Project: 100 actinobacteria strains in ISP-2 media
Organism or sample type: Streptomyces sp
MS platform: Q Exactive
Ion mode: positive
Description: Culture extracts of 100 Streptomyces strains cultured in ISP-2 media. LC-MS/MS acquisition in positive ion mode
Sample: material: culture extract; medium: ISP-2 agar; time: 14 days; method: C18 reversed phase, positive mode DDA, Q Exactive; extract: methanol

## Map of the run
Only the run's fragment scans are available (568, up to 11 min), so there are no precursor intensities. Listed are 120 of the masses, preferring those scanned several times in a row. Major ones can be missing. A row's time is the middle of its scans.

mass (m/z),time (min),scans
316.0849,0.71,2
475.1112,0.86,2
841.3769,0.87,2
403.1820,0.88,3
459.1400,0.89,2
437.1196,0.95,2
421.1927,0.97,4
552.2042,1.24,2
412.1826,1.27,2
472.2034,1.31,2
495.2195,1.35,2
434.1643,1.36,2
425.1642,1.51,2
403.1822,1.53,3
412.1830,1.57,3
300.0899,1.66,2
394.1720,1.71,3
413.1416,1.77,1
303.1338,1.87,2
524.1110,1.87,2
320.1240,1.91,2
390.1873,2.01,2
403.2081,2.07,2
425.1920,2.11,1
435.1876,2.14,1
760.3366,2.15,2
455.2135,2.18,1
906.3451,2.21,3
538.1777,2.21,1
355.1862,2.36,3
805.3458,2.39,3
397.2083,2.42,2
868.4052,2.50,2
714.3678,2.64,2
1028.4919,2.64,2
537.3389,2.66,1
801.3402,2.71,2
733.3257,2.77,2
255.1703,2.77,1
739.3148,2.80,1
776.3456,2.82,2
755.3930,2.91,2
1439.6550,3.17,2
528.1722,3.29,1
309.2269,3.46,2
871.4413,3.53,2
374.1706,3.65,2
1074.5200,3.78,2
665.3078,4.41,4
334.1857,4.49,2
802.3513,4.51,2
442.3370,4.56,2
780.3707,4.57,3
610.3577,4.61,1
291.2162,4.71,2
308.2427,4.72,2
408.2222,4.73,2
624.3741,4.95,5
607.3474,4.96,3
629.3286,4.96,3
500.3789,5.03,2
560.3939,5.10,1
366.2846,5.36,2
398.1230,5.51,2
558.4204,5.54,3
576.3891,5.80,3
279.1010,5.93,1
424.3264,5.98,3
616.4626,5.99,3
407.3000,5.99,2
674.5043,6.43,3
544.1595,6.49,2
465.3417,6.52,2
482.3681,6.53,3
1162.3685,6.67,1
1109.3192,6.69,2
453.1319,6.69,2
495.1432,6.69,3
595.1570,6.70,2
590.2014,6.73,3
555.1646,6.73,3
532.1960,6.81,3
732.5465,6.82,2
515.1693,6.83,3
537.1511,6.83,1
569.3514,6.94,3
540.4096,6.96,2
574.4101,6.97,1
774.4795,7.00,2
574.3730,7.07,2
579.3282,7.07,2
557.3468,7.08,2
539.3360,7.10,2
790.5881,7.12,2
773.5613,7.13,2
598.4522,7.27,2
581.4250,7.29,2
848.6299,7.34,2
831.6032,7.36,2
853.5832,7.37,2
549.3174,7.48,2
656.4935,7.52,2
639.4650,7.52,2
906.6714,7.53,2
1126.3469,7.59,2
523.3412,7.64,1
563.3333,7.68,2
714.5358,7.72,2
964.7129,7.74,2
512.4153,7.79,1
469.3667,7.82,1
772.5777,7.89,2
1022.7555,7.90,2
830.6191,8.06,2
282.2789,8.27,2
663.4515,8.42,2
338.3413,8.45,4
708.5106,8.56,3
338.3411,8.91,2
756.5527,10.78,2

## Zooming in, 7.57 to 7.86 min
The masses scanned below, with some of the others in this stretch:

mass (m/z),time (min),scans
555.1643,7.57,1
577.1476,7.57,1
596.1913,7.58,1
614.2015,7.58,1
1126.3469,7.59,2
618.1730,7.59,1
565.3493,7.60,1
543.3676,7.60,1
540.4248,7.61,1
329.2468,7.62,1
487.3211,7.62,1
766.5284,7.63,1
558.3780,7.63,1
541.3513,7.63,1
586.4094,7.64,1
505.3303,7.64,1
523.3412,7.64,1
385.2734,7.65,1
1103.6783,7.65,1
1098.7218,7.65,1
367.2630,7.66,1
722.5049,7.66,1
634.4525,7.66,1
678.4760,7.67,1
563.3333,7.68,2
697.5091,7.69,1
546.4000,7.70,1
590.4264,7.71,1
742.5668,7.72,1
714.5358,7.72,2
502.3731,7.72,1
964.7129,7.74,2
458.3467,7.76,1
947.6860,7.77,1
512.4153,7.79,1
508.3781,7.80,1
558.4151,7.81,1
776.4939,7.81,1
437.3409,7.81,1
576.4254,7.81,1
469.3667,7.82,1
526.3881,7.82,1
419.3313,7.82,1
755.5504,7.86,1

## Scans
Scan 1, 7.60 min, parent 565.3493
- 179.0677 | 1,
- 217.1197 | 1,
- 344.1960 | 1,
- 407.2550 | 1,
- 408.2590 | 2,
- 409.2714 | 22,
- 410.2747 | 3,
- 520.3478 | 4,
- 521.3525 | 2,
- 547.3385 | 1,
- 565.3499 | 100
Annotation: Composition C33H50NaO6+; not identified further. This ion alone may not settle the call. (p = 0.96)

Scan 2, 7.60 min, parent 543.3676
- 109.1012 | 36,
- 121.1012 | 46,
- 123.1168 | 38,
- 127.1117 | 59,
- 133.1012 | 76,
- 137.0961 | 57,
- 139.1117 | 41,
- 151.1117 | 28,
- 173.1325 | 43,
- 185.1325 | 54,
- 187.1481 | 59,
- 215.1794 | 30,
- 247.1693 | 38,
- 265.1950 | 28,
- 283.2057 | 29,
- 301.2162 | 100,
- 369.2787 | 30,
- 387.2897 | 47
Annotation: Composition C33H51O6+; not identified further. (p = 0.98)

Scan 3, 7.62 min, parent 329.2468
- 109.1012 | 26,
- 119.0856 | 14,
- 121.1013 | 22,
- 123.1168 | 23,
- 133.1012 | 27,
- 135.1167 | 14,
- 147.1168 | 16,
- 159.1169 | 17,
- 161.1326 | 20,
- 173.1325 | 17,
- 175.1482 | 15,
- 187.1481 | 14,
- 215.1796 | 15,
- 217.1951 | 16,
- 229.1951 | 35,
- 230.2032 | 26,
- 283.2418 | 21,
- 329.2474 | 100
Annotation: Composition C22H33O2+; not identified further. (p = 1.00)

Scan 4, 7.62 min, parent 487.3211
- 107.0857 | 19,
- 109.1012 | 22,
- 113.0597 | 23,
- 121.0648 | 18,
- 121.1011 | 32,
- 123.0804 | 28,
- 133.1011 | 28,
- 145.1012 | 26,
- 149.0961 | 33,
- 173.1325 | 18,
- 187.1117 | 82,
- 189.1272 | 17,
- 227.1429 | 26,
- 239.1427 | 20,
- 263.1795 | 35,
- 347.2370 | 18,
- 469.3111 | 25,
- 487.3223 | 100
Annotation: Mass differences fit H2O to 469.3111. Tentative composition C33H43O3+. This ion alone may not settle the call. (p = 0.89)

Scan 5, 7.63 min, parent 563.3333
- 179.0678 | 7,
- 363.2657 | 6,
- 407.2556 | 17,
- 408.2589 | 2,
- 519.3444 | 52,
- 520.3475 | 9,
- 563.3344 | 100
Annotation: Mass differences fit CO2 to 519.3444. [M+Na]+ of C33H48O6; best candidate, uncertain: Leptomycin, CCC(C=CC1OC(=O)C=CC1C)=CC(C)CC=CC(C)=CC(C)C(=O)C(C)C(O)C(C)CC(C)=CC(=O)O. (p = 0.57).
Chance of each structure for C33H48O6 [M+Na]+:
0.57 Leptomycin, CCC(C=CC1OC(=O)C=CC1C)=CC(C)CC=CC(C)=CC(C)C(=O)C(C)C(O)C(C)CC(C)=CC(=O)O
0.43 none of these

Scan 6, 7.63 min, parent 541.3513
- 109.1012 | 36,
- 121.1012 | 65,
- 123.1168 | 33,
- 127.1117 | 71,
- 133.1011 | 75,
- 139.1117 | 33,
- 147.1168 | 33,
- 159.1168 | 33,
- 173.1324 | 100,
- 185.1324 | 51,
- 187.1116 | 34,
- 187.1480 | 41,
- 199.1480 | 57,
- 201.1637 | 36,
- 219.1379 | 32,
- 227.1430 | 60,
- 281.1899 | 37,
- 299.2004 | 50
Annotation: Elutes with scan 5, and the two masses fit one molecule, C33H48O6, as [M+Na]+ there and [M+H]+ here. That would make the ion C33H49O6+.
Chance of each structure for C33H48O6 [M+H]+:
0.24 Leptomycin, CCC(C=CC1OC(=O)C=CC1C)=CC(C)CC=CC(C)=CC(C)C(=O)C(C)C(O)C(C)CC(C)=CC(=O)O
0.76 none of these

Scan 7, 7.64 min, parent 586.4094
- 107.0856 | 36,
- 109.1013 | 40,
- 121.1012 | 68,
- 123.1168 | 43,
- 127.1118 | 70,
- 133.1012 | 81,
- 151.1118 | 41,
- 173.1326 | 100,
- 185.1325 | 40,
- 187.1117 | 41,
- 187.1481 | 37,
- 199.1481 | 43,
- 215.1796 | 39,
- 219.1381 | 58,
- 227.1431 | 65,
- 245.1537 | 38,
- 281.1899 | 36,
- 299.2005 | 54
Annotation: Composition C35H56NO6+; not identified further. (p = 0.98)

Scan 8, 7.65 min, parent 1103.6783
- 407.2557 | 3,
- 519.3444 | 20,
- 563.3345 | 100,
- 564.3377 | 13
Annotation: Elutes with scan 5, and together they fit one molecule, C33H48O6, as [M+Na]+ there and [2M+Na]+ here. That would make the ion C66H96NaO12+.

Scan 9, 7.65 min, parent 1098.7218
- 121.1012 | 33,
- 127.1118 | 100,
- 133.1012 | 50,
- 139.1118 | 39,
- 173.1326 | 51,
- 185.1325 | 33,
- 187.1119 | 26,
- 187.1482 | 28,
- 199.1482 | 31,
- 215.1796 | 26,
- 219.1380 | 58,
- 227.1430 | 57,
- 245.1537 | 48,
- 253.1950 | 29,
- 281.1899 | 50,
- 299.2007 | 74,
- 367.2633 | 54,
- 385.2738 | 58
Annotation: Composition C66H100NO12+; not identified further. This ion alone may not settle the call. (p = 0.96)

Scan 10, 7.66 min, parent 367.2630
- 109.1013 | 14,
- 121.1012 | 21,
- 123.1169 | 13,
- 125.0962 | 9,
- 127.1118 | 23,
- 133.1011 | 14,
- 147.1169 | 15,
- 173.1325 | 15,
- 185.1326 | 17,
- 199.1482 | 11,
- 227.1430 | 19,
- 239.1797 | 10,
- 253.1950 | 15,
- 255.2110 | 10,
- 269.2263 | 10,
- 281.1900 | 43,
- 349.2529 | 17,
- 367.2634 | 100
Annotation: Composition C25H35O2+; not identified further. (p = 1.00)

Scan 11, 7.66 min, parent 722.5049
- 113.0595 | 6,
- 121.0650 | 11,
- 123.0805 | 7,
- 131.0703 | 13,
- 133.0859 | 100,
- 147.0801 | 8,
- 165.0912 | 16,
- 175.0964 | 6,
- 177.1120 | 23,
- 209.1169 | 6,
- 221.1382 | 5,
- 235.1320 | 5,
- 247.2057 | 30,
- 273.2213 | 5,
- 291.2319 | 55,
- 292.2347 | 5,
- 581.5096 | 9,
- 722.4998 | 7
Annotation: [M+NH4]+ of C37H68O12; a weak lead is CCCCCCCCCc1ccc(OCCOCCOCCOCCOCCOCCOCCOCCOCCOCCOCCO)cc1 or something close to it. (p = 0.53).
Chance of each structure for C37H68O12 [M+NH4]+:
0.39 CCCCCCCCCc1ccc(OCCOCCOCCOCCOCCOCCOCCOCCOCCOCCOCCO)cc1
0.05 CCCCCCC(C)(C)c1ccc(OCCOCCOCCOCCOCCOCCOCCOCCOCCOCCOCCO)cc1
0.05 CCC(C)CCC(CC)c1ccc(OCCOCCOCCOCCOCCOCCOCCOCCOCCOCCOCCO)cc1
0.04 CCCCCC(C)(CC)c1ccc(OCCOCCOCCOCCOCCOCCOCCOCCOCCOCCOCCO)cc1
0.47 none of these

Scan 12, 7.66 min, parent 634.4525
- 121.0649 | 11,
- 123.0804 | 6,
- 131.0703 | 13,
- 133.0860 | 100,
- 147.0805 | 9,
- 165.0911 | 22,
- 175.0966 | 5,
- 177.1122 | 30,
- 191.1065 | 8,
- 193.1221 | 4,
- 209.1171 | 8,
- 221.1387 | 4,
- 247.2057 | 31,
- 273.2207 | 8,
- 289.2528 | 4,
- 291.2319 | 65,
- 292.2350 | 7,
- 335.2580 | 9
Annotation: [M+NH4]+ of C33H60O10; best candidate, uncertain: Nonoxynol-9, CCCCCCCCCc1ccc(OCCOCCOCCOCCOCCOCCOCCOCCOCCO)cc1. (p = 0.65).
Chance of each structure for C33H60O10 [M+NH4]+:
0.65 Nonoxynol-9, CCCCCCCCCc1ccc(OCCOCCOCCOCCOCCOCCOCCOCCOCCO)cc1
0.06 CCC(C)CC(C)(CC)c1ccc(OCCOCCOCCOCCOCCOCCOCCOCCOCCO)cc1
0.05 CCC(C)CCC(CC)c1ccc(OCCOCCOCCOCCOCCOCCOCCOCCOCCO)cc1
0.04 CCCCCCC(C)(C)c1ccc(OCCOCCOCCOCCOCCOCCOCCOCCOCCO)cc1
0.20 none of these

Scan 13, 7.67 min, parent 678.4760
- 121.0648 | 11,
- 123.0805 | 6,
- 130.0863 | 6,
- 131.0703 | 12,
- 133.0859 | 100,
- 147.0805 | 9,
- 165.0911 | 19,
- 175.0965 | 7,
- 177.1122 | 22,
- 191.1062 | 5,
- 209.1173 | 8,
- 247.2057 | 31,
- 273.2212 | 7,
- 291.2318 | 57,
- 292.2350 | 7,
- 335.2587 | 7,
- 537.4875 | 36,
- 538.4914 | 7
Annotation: [M+NH4]+ of C35H64O11; a weak lead is CCCCCCCCCc1ccc(OCCOCCOCCOCCOCCOCCOCCOCCOCCOCCO)cc1 or something close to it. (p = 0.52). Class: Phenol ethers.
Chance of each structure for C35H64O11 [M+NH4]+:
0.20 CCCCCCCCCc1ccc(OCCOCCOCCOCCOCCOCCOCCOCCOCCOCCO)cc1
0.03 CCCCCC(C)(CC)c1ccc(OCCOCCOCCOCCOCCOCCOCCOCCOCCOCCO)cc1
0.77 none of these

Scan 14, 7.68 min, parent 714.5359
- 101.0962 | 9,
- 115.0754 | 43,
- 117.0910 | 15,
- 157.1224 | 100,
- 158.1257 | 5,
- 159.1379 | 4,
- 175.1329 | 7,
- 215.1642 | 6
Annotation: Tentative composition C36H76NO12+. (p = 0.54).
Chance of each structure for C36H72O12 [M+NH4]+:
0.09 C=CCOCC(C)OCC(C)OCC(C)OCC(C)OCC(C)OCC(C)OCC(C)OCC(C)OCC(C)OCC(C)OCC(C)O (in silico)
0.04 C=CCOC(C)COC(C)COC(C)COC(C)COC(C)COC(C)COC(C)COC(C)COC(C)COC(C)COC(C)CO (in silico)
0.87 none of these

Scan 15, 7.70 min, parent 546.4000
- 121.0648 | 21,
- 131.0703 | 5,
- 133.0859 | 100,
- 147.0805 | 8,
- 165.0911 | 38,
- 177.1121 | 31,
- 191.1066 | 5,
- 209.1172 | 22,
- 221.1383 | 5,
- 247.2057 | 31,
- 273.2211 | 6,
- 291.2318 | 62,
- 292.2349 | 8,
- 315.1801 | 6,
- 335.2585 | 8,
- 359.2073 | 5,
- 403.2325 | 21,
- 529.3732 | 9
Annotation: [M+NH4]+ of C29H52O8; a weak lead is CCCCCCCCCc1ccc(OCCOCCOCCOCCOCCOCCOCCO)cc1 or something close to it. (p = 0.51).
Chance of each structure for C29H52O8 [M+NH4]+:
0.21 CCCCCCCCCc1ccc(OCCOCCOCCOCCOCCOCCOCCO)cc1
0.17 CCCCCCC(C)(C)c1ccc(OCCOCCOCCOCCOCCOCCOCCO)cc1
0.62 none of these

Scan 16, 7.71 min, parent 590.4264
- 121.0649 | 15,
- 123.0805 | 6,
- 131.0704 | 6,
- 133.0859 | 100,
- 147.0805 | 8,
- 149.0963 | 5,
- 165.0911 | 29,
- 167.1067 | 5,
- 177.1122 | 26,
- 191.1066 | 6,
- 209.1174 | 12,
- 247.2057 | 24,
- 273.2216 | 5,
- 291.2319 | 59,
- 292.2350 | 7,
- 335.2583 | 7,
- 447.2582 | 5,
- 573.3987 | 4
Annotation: [M+NH4]+ of C31H56O9; a weak lead is CCCCCCCCCc1ccc(OCCOCCOCCOCCOCCOCCOCCOCCO)cc1 or something close to it. (p = 0.52).
Chance of each structure for C31H56O9 [M+NH4]+:
0.32 CCCCCCCCCc1ccc(OCCOCCOCCOCCOCCOCCOCCOCCO)cc1
0.06 CCCCCCC(C)(C)c1ccc(OCCOCCOCCOCCOCCOCCOCCOCCO)cc1
0.04 CCC(C)CCC(CC)c1ccc(OCCOCCOCCOCCOCCOCCOCCOCCO)cc1
0.04 CCCCC(CCCC)c1ccc(OCCOCCOCCOCCOCCOCCOCCOCCO)cc1
0.03 CCCCCC(C)(CC)c1ccc(OCCOCCOCCOCCOCCOCCOCCOCCO)cc1
0.51 none of these

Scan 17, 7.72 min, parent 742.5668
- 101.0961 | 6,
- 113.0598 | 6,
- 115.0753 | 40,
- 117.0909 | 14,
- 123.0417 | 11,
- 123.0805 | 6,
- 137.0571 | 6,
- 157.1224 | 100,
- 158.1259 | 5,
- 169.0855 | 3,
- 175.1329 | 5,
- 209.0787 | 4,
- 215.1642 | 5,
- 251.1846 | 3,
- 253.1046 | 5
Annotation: Low-mass fragments fit 157.1224 C9H17O2+, 113.0598 C6H9O2+, 101.0961 C6H13O+.

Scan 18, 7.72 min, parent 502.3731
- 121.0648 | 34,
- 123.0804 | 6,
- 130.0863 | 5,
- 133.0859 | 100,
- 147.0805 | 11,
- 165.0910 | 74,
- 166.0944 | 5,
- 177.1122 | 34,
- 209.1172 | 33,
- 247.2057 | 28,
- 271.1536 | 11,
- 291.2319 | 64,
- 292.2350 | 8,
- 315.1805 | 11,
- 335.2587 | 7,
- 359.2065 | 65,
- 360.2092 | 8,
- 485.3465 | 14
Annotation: Mass differences fit NH3 to 485.3465. [M+NH4]+ of C27H48O7; a weak lead is CCCCCCCCCc1ccc(OCCOCCOCCOCCOCCOCCO)cc1 or something close to it. (p = 0.51).
Chance of each structure for C27H48O7 [M+NH4]+:
0.37 CCCCCCCCCc1ccc(OCCOCCOCCOCCOCCOCCO)cc1
0.29 CCCCCCC(C)(C)c1ccc(OCCOCCOCCOCCOCCOCCO)cc1
0.04 CCC(C)CCC(CC)c1ccc(OCCOCCOCCOCCOCCOCCO)cc1
0.30 none of these

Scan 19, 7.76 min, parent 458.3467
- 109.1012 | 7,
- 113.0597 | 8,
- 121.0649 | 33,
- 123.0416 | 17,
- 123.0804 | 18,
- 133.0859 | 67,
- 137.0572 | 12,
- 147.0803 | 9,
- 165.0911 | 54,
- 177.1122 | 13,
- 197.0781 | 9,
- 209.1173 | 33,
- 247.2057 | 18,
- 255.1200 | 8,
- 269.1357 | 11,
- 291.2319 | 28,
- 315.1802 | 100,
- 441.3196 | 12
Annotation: Mass differences fit NH3 to 441.3196. [M+NH4]+ of C25H44O6; a weak lead is CCCCCCC(C)(C)c1ccc(OCCOCCOCCOCCOCCO)cc1 or something close to it. (p = 0.52).
Chance of each structure for C25H44O6 [M+NH4]+:
0.43 CCCCCCC(C)(C)c1ccc(OCCOCCOCCOCCOCCO)cc1
0.11 CCCCCCCCCc1ccc(OCCOCCOCCOCCOCCO)cc1
0.04 CCCCCC(C)(CC)c1ccc(OCCOCCOCCOCCOCCO)cc1
0.04 CCC(C)CCC(CC)c1ccc(OCCOCCOCCOCCOCCO)cc1
0.38 none of these

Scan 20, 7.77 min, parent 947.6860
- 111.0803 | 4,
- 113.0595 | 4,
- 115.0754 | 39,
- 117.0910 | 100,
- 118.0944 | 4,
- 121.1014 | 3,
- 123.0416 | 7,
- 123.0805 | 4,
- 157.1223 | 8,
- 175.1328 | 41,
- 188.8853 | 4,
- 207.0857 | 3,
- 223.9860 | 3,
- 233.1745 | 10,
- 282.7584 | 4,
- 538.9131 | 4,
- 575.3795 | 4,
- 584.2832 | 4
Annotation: [M+H]+ of C48H98O17; a weak lead is CC(O)COC(C)COC(C)COC(C)COC(C)COC(C)COC(C)COC(C)COC(C)COC(C)COC(C)COC(C)COC(C)COC(C)COC(C)COC(C)CO or something close to it. (p = 0.52).
Chance of each structure for C48H98O17 [M+H]+:
0.41 CC(O)COC(C)COC(C)COC(C)COC(C)COC(C)COC(C)COC(C)COC(C)COC(C)COC(C)COC(C)COC(C)COC(C)COC(C)COC(C)CO
0.59 none of these

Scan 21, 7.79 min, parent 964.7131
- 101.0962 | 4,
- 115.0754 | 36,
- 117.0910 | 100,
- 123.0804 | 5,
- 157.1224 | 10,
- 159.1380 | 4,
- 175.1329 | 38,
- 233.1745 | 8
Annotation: Appears at about the same time as scan 20, and together they fit one molecule, C48H98O17, as [M+H]+ there and [M+NH4]+ here. Likely CC(O)COC(C)COC(C)COC(C)COC(C)COC(C)COC(C)COC(C)COC(C)COC(C)COC(C)COC(C)COC(C)COC(C)COC(C)COC(C)CO (C48H98O17, [M+NH4]+). (p = 0.73).
Chance of each structure for C48H98O17 [M+NH4]+:
0.73 CC(O)COC(C)COC(C)COC(C)COC(C)COC(C)COC(C)COC(C)COC(C)COC(C)COC(C)COC(C)COC(C)COC(C)COC(C)COC(C)CO
0.27 none of these

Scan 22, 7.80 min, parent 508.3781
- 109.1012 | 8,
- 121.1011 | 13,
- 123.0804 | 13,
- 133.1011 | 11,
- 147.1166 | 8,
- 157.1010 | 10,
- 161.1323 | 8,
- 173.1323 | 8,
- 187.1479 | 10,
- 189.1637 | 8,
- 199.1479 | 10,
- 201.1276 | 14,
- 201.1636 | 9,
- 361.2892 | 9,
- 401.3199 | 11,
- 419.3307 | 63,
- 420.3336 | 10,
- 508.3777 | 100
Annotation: Tentative composition C33H50NO3+. (p = 0.62)

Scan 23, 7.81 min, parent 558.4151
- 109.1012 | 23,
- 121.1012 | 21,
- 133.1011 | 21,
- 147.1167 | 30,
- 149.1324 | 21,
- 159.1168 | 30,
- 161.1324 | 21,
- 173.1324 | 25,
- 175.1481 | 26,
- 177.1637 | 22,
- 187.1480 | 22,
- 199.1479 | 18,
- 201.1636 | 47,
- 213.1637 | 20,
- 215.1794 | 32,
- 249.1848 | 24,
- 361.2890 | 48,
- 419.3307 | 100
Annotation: Low-mass fragments fit 173.1324 C13H17+, 161.1324 C12H17+, 159.1168 C12H15+, 147.1167 C11H15+, 109.1012 C8H13+.

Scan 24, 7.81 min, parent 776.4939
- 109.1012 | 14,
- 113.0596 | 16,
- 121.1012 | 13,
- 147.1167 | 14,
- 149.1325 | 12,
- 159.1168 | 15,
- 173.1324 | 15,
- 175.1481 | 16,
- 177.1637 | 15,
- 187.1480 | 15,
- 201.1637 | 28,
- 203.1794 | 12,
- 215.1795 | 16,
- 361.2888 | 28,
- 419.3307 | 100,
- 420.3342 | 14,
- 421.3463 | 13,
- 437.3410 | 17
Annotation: Tentative composition C43H70NO11+. (p = 0.71)

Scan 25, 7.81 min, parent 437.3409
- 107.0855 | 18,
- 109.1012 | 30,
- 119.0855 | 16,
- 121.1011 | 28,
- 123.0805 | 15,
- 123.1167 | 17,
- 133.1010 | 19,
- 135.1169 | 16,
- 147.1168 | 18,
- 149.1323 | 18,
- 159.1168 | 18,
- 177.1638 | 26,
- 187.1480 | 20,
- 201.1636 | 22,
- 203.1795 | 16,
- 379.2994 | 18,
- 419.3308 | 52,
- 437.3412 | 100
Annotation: Composition C30H45O2+; not identified further. Possibly formed in the source. (p = 1.00)

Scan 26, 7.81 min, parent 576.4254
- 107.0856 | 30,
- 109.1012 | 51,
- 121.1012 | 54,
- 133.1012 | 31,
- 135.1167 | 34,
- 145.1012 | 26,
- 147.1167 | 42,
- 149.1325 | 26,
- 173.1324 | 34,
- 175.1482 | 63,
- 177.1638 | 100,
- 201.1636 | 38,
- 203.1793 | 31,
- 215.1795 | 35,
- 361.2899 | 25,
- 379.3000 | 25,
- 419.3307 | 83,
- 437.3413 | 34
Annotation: Tentative composition C34H58NO6+. (p = 0.58)

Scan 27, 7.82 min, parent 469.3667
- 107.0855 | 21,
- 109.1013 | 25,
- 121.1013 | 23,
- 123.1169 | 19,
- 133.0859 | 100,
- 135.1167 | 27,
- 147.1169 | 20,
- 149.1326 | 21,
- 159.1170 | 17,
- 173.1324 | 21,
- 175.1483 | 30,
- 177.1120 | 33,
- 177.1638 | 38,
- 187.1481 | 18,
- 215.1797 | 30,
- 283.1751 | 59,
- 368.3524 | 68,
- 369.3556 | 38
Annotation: C31H49O3+; most likely C31H48O3 as [M+H]+. No structure assigned. (p = 0.83).
Chance of each structure for C31H48O3 [M+H]+:
0.15 methyl betulonate, C=C(C)C1CCC2(C(=O)OC)CCC3(C)C(CCC4C5(C)CCC(=O)C(C)(C)C5CCC43C)C12
0.05 Abieslactone, COC1CCC2(C)C3CCC4(C)C(C(C)CC5C=C(C)C(=O)O5)CCC4(C)C3=CCC2C1(C)C
0.80 none of these

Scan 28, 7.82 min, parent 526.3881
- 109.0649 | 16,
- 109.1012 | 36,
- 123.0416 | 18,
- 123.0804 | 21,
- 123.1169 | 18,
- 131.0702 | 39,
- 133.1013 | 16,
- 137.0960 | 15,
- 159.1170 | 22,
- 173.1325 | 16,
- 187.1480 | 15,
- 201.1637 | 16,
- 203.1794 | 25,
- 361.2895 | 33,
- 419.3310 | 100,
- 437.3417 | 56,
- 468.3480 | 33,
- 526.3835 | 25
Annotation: Tentative composition C33H52NO4+. (p = 0.81)

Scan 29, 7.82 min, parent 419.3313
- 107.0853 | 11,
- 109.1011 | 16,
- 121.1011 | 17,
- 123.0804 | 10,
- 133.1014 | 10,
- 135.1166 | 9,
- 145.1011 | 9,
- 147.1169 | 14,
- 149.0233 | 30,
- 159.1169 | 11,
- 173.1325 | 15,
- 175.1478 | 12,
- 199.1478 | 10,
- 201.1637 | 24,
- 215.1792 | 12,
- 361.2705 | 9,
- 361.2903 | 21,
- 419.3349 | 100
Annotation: Low-mass fragments fit 173.1325 C13H17+, 159.1169 C12H15+, 147.1169 C11H15+, 121.1011 C9H13+, 109.1011 C8H13+.

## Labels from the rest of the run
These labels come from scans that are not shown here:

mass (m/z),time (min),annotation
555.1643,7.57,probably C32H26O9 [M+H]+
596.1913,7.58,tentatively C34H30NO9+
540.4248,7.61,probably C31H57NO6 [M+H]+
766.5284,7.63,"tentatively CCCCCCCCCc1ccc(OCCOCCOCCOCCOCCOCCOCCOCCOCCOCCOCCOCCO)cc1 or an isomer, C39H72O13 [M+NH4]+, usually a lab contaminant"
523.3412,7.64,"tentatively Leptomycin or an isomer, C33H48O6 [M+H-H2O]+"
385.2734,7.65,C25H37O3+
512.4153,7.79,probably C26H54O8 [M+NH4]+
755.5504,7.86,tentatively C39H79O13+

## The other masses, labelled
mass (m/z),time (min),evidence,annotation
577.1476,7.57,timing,probably [M+Na]+ of the molecule that gives 555.1643 (C32H26O9)
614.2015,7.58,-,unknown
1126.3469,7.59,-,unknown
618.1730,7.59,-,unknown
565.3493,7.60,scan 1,probably C33H50NaO6+
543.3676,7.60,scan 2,C33H51O6+
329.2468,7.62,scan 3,C22H33O2+
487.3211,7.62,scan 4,tentatively C33H43O3+
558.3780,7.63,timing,probably [M+NH4]+ of the molecule that gives 563.3333 (tentatively Leptomycin)
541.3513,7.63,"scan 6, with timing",probably [M+H]+ of the molecule that gives 563.3333 (tentatively Leptomycin)
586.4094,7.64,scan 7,C35H56NO6+
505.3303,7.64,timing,probably [M+H-2H2O]+ of the molecule that gives 523.3412 (tentatively Leptomycin or an isomer)
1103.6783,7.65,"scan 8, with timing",probably [2M+Na]+ of the molecule that gives 563.3333 (tentatively Leptomycin)
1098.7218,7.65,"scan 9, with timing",probably [2M+NH4]+ of the molecule that gives 523.3412 (tentatively Leptomycin or an isomer)
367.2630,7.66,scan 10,C25H35O2+
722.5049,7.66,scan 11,"tentatively CCCCCCCCCc1ccc(OCCOCCOCCOCCOCCOCCOCCOCCOCCOCCOCCO)cc1 or an isomer, C37H68O12 [M+NH4]+, usually a lab contaminant"
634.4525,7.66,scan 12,"tentatively Nonoxynol-9, C33H60O10 [M+NH4]+, usually a lab contaminant"
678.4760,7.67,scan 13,"tentatively CCCCCCCCCc1ccc(OCCOCCOCCOCCOCCOCCOCCOCCOCCOCCO)cc1 or an isomer, C35H64O11 [M+NH4]+, usually a lab contaminant"
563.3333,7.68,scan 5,"tentatively Leptomycin, C33H48O6 [M+Na]+"
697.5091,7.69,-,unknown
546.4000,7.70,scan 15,"tentatively CCCCCCCCCc1ccc(OCCOCCOCCOCCOCCOCCOCCO)cc1 or an isomer, C29H52O8 [M+NH4]+, usually a lab contaminant"
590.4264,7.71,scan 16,"tentatively CCCCCCCCCc1ccc(OCCOCCOCCOCCOCCOCCOCCOCCO)cc1 or an isomer, C31H56O9 [M+NH4]+, usually a lab contaminant"
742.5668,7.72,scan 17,unknown
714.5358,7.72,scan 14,tentatively C36H76NO12+
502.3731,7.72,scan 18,"tentatively CCCCCCCCCc1ccc(OCCOCCOCCOCCOCCOCCO)cc1 or an isomer, C27H48O7 [M+NH4]+, usually a lab contaminant"
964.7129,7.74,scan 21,"likely CC(O)COC(C)COC(C)COC(C)COC(C)COC(C)COC(C)COC(C)COC(C)COC(C)COC(C)COC(C)COC(C)COC(C)COC(C)COC(C)CO, C48H98O17 [M+NH4]+, usually a lab contaminant"
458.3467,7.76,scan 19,"tentatively CCCCCCC(C)(C)c1ccc(OCCOCCOCCOCCOCCO)cc1 or an isomer, C25H44O6 [M+NH4]+, usually a lab contaminant"
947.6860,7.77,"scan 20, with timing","probably [M+H]+ of the molecule that gives 964.7129 (C48H98O17), usually a lab contaminant"
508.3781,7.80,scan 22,tentatively C33H50NO3+
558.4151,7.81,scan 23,unknown
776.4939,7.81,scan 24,tentatively C43H70NO11+
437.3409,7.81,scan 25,C30H45O2+
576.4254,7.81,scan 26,tentatively C34H58NO6+
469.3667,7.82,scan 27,probably C31H48O3 [M+H]+
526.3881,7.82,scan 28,tentatively C33H52NO4+
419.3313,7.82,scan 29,unknown

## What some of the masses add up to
- At 7.57 min, 2 masses probably come from one molecule, C32H26O9: 555.1643 [M+H]+ and 577.1476 [M+Na]+.
- At 7.64 min, 3 masses probably come from one molecule, tentatively Leptomycin or an isomer (C33H48O6): 523.3412 [M+H-H2O]+, 505.3303 [M+H-2H2O]+ and 1098.7218 [2M+NH4]+.
- At 7.68 min, 4 masses probably come from one molecule, tentatively Leptomycin (C33H48O6): 563.3333 [M+Na]+, 541.3513 [M+H]+, 558.3780 [M+NH4]+ and 1103.6783 [2M+Na]+.
- At 7.74 min, 2 masses probably come from one molecule, likely CC(O)COC(C)COC(C)COC(C)COC(C)COC(C)COC(C)COC(C)COC(C)COC(C)COC(C)COC(C)COC(C)COC(C)COC(C)COC(C)CO (C48H98O17), usually a lab contaminant: 964.7129 [M+NH4]+ and 947.6860 [M+H]+.